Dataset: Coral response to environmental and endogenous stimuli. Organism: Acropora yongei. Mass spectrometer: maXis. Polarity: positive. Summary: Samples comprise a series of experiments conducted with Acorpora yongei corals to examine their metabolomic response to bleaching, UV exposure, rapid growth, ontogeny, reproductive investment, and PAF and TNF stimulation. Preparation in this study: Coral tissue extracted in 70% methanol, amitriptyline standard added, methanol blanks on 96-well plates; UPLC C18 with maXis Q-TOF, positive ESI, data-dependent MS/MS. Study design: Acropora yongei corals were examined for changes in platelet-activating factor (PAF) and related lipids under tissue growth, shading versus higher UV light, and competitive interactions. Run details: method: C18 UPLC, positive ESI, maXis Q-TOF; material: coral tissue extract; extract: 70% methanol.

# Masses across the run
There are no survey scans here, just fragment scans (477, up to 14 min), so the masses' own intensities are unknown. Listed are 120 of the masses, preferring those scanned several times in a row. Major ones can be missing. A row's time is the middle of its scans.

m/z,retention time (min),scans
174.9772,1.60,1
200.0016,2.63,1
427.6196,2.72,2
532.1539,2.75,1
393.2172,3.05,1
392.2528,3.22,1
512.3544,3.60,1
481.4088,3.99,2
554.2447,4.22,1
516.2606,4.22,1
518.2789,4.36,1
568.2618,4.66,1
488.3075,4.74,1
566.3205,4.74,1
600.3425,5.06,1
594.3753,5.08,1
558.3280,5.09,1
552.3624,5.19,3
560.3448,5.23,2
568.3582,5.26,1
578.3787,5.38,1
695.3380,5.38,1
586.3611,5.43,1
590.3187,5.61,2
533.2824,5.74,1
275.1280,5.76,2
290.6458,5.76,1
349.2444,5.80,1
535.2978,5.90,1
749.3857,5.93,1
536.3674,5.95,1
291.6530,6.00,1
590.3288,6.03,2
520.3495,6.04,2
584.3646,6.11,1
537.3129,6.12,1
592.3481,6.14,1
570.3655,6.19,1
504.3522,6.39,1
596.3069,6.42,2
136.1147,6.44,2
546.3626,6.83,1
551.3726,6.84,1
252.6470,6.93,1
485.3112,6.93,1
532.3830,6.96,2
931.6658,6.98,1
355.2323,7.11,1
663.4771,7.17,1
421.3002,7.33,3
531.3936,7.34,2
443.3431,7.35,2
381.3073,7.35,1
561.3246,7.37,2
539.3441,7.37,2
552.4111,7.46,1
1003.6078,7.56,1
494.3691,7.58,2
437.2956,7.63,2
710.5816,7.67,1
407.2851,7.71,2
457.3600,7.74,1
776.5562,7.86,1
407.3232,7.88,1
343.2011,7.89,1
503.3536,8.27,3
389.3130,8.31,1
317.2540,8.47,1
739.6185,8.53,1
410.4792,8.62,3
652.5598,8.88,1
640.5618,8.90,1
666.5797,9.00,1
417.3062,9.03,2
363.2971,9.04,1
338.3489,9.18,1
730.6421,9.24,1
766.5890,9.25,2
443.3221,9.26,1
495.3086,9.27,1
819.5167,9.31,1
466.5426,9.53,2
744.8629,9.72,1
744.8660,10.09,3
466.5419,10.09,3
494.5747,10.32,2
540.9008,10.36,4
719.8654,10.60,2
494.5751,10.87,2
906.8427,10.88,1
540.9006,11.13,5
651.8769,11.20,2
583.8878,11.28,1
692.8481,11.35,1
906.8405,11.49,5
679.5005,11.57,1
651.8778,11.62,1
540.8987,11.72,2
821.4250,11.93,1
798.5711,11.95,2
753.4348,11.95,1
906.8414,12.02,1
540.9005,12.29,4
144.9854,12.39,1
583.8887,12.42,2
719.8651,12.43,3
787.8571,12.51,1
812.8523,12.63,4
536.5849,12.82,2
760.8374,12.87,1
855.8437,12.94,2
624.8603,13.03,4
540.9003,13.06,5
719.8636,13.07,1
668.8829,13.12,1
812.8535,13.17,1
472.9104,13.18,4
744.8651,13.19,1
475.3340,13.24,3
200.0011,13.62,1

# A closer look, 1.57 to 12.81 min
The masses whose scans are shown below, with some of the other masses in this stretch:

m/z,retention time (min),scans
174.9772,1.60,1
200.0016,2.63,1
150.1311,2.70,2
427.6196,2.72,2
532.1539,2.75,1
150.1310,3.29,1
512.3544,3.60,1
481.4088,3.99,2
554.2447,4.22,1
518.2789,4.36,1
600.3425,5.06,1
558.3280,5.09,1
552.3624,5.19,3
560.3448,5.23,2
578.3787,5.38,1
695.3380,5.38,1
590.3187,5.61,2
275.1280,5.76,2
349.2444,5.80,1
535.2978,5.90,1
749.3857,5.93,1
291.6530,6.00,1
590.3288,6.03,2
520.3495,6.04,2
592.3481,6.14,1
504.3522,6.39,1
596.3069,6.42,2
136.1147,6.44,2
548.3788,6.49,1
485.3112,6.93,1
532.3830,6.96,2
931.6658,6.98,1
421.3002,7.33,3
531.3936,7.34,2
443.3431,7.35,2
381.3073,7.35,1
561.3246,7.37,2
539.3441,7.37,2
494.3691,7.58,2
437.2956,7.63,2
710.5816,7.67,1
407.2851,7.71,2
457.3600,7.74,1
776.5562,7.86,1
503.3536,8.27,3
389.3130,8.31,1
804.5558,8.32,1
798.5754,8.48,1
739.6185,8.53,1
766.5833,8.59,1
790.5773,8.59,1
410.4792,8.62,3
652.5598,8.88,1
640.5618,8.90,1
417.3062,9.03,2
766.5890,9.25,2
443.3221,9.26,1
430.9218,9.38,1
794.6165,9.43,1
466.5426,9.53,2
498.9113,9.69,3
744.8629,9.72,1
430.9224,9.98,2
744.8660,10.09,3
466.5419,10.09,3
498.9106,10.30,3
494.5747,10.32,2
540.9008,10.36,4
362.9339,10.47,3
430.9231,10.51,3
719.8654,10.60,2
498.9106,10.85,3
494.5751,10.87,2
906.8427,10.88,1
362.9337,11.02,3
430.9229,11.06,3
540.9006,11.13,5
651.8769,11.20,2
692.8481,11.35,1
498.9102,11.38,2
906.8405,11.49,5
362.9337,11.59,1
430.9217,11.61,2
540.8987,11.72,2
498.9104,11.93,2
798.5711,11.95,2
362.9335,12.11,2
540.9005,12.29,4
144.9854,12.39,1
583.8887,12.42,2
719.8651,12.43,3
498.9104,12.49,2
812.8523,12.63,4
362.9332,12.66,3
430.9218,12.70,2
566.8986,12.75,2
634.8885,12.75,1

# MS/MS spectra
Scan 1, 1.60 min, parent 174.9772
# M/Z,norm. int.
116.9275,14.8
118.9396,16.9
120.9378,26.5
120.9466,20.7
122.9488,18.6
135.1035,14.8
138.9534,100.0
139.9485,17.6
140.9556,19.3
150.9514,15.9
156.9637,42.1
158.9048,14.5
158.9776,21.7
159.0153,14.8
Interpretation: Reads as inorganic or metal-containing ion. A better scan would help confirm this. (p = 0.68)

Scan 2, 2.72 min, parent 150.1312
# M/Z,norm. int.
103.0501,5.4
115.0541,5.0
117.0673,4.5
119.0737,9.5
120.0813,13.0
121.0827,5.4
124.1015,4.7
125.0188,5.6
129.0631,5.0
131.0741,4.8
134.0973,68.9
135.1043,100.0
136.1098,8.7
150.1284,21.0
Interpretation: Tentative composition C10H16N+. (p = 0.90).
Annotated peaks:
120.0813 = C8H10N+
134.0973 = C9H12N+
150.1284 = C10H16N+ precursor

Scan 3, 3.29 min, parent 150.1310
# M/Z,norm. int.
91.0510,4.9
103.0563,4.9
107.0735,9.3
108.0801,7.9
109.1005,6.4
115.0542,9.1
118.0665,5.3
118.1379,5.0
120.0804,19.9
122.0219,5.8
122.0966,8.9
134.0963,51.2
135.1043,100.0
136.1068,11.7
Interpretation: Tentative composition C10H16N+. (p = 0.90).
Annotated peaks:
108.0801 = C7H10N+
109.1005 = C8H13+
120.0804 = C8H10N+
122.0966 = C8H12N+
134.0963 = C9H12N+

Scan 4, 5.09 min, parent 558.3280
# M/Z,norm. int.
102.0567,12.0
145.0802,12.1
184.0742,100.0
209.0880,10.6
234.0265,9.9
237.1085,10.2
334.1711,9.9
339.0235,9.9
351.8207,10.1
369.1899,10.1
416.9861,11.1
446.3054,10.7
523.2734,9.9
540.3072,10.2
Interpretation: Tentative composition C27H49N3O7P+. (p = 0.58).
Possible structures for C27H49N3O7P [M]+ (probability):
CCCCCCCCCCCCCCCC(=O)Nc1cc([N+](=O)[O-])ccc1OP(=O)(O)OCC[N+](C)(C)C: 0.38
none of these: 0.62
Annotated peaks:
102.0567 = C4H8NO2+
234.0265 = C6H9N3O5P+
334.1711 = C10H29N3O7P+

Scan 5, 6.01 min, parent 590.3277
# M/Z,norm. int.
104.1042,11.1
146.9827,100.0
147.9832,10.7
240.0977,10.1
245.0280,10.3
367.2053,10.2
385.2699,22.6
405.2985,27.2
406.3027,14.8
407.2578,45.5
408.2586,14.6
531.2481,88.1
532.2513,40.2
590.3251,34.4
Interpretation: A weak lead: LPC 22:6, C30H50NO7P, [M+Na]+. A better scan would help confirm this. (p = 0.53).
Annotated peaks:
531.2481 = C27H41NaO7P+
590.3251 = C30H50NNaO7P+ precursor

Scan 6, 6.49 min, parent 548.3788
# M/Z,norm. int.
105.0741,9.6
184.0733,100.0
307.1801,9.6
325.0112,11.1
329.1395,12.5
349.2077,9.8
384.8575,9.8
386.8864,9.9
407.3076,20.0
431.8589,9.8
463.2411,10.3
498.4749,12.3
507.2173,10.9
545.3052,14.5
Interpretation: A weak lead: LPC 20:2, C28H54NO7P, [M+H]+. A better scan would help confirm this. (p = 0.51).
Annotated peaks:
184.0733 = C5H15NO4P+

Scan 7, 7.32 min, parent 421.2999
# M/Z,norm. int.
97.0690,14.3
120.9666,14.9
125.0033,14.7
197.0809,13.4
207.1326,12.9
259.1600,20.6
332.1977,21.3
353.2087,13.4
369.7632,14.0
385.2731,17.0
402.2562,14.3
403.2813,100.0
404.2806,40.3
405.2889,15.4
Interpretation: Tentative composition C25H41O5+. A better scan would help confirm this. Some main peaks are unassigned, so the spectrum may be mixed.

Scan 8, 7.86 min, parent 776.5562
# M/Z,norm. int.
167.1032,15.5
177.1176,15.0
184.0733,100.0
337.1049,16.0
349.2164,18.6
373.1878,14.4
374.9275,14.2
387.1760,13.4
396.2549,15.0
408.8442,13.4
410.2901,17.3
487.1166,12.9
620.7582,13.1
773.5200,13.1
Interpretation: Tentative composition C45H79NO7P+.

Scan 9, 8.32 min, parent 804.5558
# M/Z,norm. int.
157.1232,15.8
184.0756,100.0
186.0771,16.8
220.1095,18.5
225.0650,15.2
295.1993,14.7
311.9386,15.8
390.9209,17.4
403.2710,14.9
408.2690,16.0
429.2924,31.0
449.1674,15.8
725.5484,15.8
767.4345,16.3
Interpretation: Tentative composition C46H79NO8P+. (p = 0.58).
Annotated peaks:
157.1232 = C9H17O2+
184.0756 = C12H10NO+
186.0771 = C8H12NO4+
225.0650 = C11H14O3P+
449.1674 = C23H30O7P+

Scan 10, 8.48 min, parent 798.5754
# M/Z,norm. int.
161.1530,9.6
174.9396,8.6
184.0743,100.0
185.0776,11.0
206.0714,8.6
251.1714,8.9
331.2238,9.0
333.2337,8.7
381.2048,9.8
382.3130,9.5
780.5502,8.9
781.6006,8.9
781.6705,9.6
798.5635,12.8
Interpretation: Tentative composition C44H81NO9P+. A better scan would help confirm this. (p = 0.83).
Annotated peaks:
161.1530 = C9H21O2+
331.2238 = C21H31O3+
382.3130 = C26H40NO+
780.5502 = C44H79NO8P+
798.5635 = C44H81NO9P+ precursor

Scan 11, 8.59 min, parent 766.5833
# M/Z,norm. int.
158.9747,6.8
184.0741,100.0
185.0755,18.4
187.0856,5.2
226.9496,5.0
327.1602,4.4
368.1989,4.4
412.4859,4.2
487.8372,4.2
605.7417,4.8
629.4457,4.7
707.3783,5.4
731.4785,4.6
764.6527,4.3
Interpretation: Tentative composition C44H81NO7P+. A better scan would help confirm this. (p = 0.81)

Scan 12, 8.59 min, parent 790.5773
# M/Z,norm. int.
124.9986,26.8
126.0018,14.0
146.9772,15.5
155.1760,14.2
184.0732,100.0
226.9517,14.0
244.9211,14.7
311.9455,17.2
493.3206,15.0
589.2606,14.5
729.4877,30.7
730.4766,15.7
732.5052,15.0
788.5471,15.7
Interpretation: A weak lead: PC O-38:6;O, C46H82NO8P, [M+H-H2O]+.

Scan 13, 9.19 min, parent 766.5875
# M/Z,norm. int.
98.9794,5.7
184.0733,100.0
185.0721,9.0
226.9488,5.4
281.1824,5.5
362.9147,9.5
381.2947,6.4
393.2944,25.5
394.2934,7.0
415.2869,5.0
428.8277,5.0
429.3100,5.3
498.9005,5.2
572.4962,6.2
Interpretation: Tentative composition C43H81N3O6P+. (p = 0.58)

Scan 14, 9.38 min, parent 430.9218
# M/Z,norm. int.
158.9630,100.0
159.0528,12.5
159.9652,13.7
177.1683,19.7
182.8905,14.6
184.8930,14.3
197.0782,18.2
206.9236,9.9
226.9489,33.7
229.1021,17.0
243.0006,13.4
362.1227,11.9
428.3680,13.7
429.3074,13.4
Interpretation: Reads as inorganic or metal-containing ion. A better scan would help confirm this. (p = 0.75)

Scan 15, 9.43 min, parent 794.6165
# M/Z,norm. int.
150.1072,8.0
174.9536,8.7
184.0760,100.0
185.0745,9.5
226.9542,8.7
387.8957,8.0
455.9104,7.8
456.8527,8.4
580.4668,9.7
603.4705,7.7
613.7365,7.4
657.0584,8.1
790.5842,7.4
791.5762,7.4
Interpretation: A weak lead: PC O-38:5, C46H84NO7P, [M+H]+. A better scan would help confirm this. (p = 0.68).
Annotated peaks:
184.0760 = C12H10NO+
580.4668 = C31H67NO6P+
603.4705 = C34H68O6P+

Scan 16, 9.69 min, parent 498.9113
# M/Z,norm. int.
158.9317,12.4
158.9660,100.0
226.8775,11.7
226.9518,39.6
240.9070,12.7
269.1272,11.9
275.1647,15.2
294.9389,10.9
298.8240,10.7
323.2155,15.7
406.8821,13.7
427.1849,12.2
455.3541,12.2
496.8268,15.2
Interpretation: Reads as inorganic or metal-containing ion. A better scan would help confirm this. (p = 0.76)

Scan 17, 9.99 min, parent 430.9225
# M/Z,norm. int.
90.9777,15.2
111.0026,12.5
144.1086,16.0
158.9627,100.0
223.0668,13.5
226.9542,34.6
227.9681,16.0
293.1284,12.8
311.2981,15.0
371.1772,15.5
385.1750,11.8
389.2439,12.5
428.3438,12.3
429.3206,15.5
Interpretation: Reads as inorganic or metal-containing ion. A better scan would help confirm this. (p = 0.72)

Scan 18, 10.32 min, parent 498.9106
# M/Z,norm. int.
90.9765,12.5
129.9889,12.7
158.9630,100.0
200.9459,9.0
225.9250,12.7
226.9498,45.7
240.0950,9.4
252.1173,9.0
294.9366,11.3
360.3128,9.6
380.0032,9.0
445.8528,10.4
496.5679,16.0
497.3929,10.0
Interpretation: Reads as inorganic or metal-containing ion. A better scan would help confirm this. (p = 0.70)

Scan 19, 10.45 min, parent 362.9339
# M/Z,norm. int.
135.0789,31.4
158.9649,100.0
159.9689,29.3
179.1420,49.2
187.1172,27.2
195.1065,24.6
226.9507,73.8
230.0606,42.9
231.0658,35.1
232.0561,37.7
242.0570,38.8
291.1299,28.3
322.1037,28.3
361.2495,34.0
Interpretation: Reads as inorganic or metal-containing ion. A better scan would help confirm this. (p = 0.66)

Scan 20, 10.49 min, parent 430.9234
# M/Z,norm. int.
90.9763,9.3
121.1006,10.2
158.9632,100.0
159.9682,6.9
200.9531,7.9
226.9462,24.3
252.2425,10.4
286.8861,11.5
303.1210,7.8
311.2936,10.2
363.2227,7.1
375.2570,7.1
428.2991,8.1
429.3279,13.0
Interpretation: Reads as inorganic or metal-containing ion. A better scan would help confirm this. (p = 0.73)

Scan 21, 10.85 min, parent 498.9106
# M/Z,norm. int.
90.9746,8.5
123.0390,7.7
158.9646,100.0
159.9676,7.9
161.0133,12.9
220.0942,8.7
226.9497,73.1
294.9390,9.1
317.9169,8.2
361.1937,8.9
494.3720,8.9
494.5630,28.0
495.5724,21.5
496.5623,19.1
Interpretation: Reads as inorganic or metal-containing ion. A better scan would help confirm this. (p = 0.64)

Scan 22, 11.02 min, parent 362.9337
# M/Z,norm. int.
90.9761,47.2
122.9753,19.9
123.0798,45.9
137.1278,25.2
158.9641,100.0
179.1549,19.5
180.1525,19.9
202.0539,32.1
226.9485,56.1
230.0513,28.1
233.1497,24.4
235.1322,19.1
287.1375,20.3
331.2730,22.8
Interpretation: Reads as inorganic or metal-containing ion. A better scan would help confirm this. (p = 0.72)

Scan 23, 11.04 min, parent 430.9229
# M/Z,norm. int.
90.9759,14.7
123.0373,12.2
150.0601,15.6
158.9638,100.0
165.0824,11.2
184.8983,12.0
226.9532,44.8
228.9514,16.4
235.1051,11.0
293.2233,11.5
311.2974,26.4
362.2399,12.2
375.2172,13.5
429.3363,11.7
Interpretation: Reads as inorganic or metal-containing ion. A better scan would help confirm this. (p = 0.78)

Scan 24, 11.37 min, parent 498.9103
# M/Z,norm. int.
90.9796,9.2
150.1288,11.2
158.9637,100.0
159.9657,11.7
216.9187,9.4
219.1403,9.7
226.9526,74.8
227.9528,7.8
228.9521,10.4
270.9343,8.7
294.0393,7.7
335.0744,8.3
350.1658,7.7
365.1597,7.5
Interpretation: Reads as inorganic or metal-containing ion. (p = 0.80)

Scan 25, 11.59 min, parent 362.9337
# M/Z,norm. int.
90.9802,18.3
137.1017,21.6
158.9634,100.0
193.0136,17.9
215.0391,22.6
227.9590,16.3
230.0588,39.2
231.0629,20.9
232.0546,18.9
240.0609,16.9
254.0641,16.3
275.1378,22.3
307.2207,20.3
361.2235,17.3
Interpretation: Reads as inorganic or metal-containing ion. A better scan would help confirm this. (p = 0.72)

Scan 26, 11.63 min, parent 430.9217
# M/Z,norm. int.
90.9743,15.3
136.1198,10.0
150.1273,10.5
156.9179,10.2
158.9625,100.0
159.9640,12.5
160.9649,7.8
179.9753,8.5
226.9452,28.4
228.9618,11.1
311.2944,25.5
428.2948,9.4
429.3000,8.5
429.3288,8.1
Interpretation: Reads as inorganic or metal-containing ion. A better scan would help confirm this. (p = 0.74)

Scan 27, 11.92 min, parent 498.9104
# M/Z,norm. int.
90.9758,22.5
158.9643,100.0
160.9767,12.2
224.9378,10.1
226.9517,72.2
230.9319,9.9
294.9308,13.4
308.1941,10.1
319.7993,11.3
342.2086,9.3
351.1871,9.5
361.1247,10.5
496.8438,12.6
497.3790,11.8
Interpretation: Reads as inorganic or metal-containing ion. A better scan would help confirm this. (p = 0.78)

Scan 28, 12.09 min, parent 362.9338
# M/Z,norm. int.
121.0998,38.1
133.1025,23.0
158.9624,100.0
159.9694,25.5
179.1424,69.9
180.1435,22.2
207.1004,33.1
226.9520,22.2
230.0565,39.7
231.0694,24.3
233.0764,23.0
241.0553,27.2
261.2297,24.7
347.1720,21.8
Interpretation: Reads as inorganic or metal-containing ion. A better scan would help confirm this. (p = 0.65)

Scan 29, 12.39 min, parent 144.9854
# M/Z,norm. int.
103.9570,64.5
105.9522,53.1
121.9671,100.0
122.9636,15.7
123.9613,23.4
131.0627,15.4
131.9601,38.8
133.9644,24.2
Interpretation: Reads as inorganic or metal-containing ion. (p = 0.80)

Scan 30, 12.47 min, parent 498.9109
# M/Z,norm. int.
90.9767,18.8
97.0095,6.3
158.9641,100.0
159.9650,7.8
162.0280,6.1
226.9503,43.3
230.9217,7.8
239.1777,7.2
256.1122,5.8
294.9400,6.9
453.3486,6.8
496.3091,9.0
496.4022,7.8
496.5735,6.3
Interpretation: Reads as inorganic or metal-containing ion. (p = 0.80)

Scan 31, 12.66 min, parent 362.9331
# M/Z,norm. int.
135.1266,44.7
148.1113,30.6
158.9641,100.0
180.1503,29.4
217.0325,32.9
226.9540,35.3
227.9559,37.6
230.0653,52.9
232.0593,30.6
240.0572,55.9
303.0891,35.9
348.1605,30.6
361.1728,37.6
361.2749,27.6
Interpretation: Reads as inorganic or metal-containing ion. A better scan would help confirm this. (p = 0.78)

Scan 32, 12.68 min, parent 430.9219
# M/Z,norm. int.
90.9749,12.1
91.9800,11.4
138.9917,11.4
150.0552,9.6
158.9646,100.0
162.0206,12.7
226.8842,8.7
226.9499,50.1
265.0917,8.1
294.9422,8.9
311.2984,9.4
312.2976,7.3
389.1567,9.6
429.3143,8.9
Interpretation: Reads as inorganic or metal-containing ion. (p = 0.80)

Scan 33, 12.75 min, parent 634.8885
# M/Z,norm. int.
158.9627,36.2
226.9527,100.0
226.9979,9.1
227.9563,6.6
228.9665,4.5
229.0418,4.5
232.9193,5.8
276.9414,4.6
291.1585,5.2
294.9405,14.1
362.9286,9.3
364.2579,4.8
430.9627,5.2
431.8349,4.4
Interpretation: Reads as inorganic or metal-containing ion. (p = 0.80)

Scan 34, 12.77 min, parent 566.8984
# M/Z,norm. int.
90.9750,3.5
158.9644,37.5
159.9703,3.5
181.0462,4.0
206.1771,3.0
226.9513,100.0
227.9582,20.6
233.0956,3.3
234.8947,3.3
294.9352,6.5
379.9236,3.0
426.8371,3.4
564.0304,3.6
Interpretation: Reads as inorganic or metal-containing ion. (p = 0.80)

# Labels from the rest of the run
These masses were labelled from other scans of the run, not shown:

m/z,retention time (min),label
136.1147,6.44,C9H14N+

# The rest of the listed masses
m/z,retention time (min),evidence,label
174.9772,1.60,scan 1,probably an inorganic or metal-containing ion
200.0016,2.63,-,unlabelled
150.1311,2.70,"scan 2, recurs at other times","tentatively C10H16N+ (perhaps background, or a peak's tail)"
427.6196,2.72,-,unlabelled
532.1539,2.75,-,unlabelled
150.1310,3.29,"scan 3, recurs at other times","tentatively C10H16N+ (perhaps background, or a peak's tail)"
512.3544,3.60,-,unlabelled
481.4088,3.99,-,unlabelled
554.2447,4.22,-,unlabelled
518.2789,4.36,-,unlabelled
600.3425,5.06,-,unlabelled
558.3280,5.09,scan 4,tentatively C27H49N3O7P+
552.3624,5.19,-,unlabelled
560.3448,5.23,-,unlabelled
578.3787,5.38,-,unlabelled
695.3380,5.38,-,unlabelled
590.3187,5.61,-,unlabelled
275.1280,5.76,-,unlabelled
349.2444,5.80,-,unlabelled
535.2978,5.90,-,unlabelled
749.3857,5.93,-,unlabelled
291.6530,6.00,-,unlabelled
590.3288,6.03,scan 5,"tentatively LPC 22:6, C30H50NO7P [M+Na]+"
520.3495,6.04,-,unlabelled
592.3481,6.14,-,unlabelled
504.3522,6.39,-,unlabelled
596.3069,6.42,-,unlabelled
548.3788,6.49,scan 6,"tentatively LPC 20:2, C28H54NO7P [M+H]+"
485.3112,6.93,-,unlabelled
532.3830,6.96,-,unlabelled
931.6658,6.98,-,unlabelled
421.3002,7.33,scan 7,tentatively C25H41O5+ (the spectrum may be mixed)
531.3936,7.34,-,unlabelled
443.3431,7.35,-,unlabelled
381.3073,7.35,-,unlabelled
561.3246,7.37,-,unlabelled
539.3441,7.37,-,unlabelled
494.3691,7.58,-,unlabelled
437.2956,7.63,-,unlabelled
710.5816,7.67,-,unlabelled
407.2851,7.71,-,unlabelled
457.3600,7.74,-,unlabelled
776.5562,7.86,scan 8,tentatively C45H79NO7P+
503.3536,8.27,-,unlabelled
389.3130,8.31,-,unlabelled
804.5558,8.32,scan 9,tentatively C46H79NO8P+
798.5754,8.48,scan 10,tentatively C44H81NO9P+
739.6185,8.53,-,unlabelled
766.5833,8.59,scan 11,tentatively C44H81NO7P+
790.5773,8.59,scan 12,"tentatively PC O-38:6;O, C46H82NO8P [M+H-H2O]+"
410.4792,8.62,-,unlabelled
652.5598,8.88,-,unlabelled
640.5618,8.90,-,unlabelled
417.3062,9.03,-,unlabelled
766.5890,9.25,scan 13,tentatively C43H81N3O6P+
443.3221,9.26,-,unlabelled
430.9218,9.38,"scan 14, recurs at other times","probably an inorganic or metal-containing ion (perhaps background, or a peak's tail)"
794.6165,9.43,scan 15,"tentatively PC O-38:5, C46H84NO7P [M+H]+"
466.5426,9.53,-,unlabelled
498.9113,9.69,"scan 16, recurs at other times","probably an inorganic or metal-containing ion (perhaps background, or a peak's tail)"
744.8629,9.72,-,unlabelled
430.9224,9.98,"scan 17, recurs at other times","probably an inorganic or metal-containing ion (perhaps background, or a peak's tail)"
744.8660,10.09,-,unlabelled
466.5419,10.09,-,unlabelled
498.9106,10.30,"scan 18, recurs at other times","probably an inorganic or metal-containing ion (perhaps background, or a peak's tail)"
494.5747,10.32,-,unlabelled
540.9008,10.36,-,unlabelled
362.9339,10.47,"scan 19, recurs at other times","probably an inorganic or metal-containing ion (perhaps background, or a peak's tail)"
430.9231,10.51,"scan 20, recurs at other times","probably an inorganic or metal-containing ion (perhaps background, or a peak's tail)"
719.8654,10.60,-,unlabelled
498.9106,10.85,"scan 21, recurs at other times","probably an inorganic or metal-containing ion (perhaps background, or a peak's tail)"
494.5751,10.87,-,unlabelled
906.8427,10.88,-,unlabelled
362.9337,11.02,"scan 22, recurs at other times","probably an inorganic or metal-containing ion (perhaps background, or a peak's tail)"
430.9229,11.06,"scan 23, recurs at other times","probably an inorganic or metal-containing ion (perhaps background, or a peak's tail)"
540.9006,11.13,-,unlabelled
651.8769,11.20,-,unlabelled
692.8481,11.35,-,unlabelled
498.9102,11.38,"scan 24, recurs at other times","probably an inorganic or metal-containing ion (perhaps background, or a peak's tail)"
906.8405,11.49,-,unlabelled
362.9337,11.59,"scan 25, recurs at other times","probably an inorganic or metal-containing ion (perhaps background, or a peak's tail)"
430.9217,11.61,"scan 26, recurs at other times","probably an inorganic or metal-containing ion (perhaps background, or a peak's tail)"
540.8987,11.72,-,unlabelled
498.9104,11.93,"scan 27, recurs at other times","probably an inorganic or metal-containing ion (perhaps background, or a peak's tail)"
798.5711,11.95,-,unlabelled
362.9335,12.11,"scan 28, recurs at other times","probably an inorganic or metal-containing ion (perhaps background, or a peak's tail)"
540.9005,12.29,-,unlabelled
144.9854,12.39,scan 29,probably an inorganic or metal-containing ion
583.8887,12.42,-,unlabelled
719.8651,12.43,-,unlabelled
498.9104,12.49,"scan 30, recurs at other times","probably an inorganic or metal-containing ion (perhaps background, or a peak's tail)"
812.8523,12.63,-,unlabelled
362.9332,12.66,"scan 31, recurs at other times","probably an inorganic or metal-containing ion (perhaps background, or a peak's tail)"
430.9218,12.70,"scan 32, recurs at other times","probably an inorganic or metal-containing ion (perhaps background, or a peak's tail)"
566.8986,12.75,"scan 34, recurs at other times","probably an inorganic or metal-containing ion (perhaps background, or a peak's tail)"
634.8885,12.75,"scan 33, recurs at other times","probably an inorganic or metal-containing ion (perhaps background, or a peak's tail)"